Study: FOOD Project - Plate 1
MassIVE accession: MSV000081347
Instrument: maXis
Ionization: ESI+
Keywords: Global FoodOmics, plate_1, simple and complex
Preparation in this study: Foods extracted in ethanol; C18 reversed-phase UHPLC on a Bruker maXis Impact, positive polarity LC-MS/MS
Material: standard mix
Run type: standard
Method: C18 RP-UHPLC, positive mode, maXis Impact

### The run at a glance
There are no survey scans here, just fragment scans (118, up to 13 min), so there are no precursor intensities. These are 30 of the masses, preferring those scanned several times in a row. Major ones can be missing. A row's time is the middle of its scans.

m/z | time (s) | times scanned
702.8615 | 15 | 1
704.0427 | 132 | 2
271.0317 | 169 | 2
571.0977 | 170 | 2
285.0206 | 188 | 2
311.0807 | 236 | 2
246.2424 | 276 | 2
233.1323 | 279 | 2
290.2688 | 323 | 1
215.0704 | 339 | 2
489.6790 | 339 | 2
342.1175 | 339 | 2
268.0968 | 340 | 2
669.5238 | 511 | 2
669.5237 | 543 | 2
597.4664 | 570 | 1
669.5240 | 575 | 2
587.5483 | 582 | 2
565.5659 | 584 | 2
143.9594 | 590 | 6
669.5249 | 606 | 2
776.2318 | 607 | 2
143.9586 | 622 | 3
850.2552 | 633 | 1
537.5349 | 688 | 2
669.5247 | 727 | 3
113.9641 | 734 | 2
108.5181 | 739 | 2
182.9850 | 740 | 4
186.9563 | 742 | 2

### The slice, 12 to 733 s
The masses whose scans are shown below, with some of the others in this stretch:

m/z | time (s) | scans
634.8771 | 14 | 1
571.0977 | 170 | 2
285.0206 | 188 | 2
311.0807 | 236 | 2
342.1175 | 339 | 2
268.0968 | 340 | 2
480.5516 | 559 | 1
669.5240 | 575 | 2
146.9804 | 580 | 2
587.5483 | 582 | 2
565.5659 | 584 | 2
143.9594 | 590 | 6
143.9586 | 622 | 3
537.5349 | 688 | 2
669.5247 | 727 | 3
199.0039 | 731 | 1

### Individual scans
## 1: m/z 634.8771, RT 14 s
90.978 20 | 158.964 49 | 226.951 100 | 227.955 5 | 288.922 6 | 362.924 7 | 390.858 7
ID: Reads as salt cluster ion. Estimated probability 0.80.

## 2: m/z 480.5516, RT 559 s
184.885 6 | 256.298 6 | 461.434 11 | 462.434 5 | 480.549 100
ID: Tentative composition C33H70N+.

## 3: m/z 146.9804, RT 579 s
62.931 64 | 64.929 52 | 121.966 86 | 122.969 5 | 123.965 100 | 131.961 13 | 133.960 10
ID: Reads as inorganic or metal-containing ion. Estimated probability 0.80.

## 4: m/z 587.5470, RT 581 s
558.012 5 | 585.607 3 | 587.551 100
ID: Composition C36H72N2NaO2+; not identified further. This ion alone may not settle the call.

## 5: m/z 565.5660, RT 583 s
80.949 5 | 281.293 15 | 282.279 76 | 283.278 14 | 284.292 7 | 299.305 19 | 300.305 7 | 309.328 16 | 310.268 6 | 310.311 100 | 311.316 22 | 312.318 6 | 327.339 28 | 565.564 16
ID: Likely N-[2-(hexadecanoylamino)ethyl]octadecanamide, CCCCCCCCCCCCCCCCCC(=O)NCCNC(=O)CCCCCCCCCCCCCCC or a close isomer (C36H72N2O2, [M+H]+). Estimated probability 0.73.
Fragment ions:
- 282.279 C18H36NO+
- 299.305 C18H39N2O+
- 309.328 C20H41N2+
- 310.311 C20H40NO+
- 327.339 C20H43N2O+
- 565.564 C36H73N2O2+ (precursor)

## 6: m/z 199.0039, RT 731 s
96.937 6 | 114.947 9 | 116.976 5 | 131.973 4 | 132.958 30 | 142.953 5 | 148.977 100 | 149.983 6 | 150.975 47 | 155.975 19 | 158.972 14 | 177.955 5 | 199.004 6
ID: Reads as inorganic or metal-containing ion. Estimated probability 0.80.

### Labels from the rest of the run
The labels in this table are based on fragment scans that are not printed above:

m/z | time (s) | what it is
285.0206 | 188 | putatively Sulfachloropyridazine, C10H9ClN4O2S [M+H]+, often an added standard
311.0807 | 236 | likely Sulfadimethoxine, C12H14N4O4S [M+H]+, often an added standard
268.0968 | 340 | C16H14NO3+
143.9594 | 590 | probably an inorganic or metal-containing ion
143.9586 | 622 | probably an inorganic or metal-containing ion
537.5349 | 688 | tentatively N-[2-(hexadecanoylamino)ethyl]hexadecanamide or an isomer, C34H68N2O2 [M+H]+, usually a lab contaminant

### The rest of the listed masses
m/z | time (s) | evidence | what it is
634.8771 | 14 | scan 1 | probably a salt cluster ion
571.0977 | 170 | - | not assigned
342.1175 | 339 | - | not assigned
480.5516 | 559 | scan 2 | tentatively C33H70N+
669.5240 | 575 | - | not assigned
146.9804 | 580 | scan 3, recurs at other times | probably an inorganic or metal-containing ion (perhaps background, or a peak's tail)
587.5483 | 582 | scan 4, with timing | probably [M+Na]+ of the molecule that gives 565.5659 (likely N-[2-(hexadecanoylamino)ethyl]octadecanamide or an isomer), usually a lab contaminant
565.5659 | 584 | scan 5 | likely N-[2-(hexadecanoylamino)ethyl]octadecanamide or an isomer, C36H72N2O2 [M+H]+, usually a lab contaminant
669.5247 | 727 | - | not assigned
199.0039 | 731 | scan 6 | probably an inorganic or metal-containing ion

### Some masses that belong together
- At 584 s, 2 masses probably come from one molecule, likely N-[2-(hexadecanoylamino)ethyl]octadecanamide or an isomer (C36H72N2O2), usually a lab contaminant: 565.5659 [M+H]+ and 587.5483 [M+Na]+.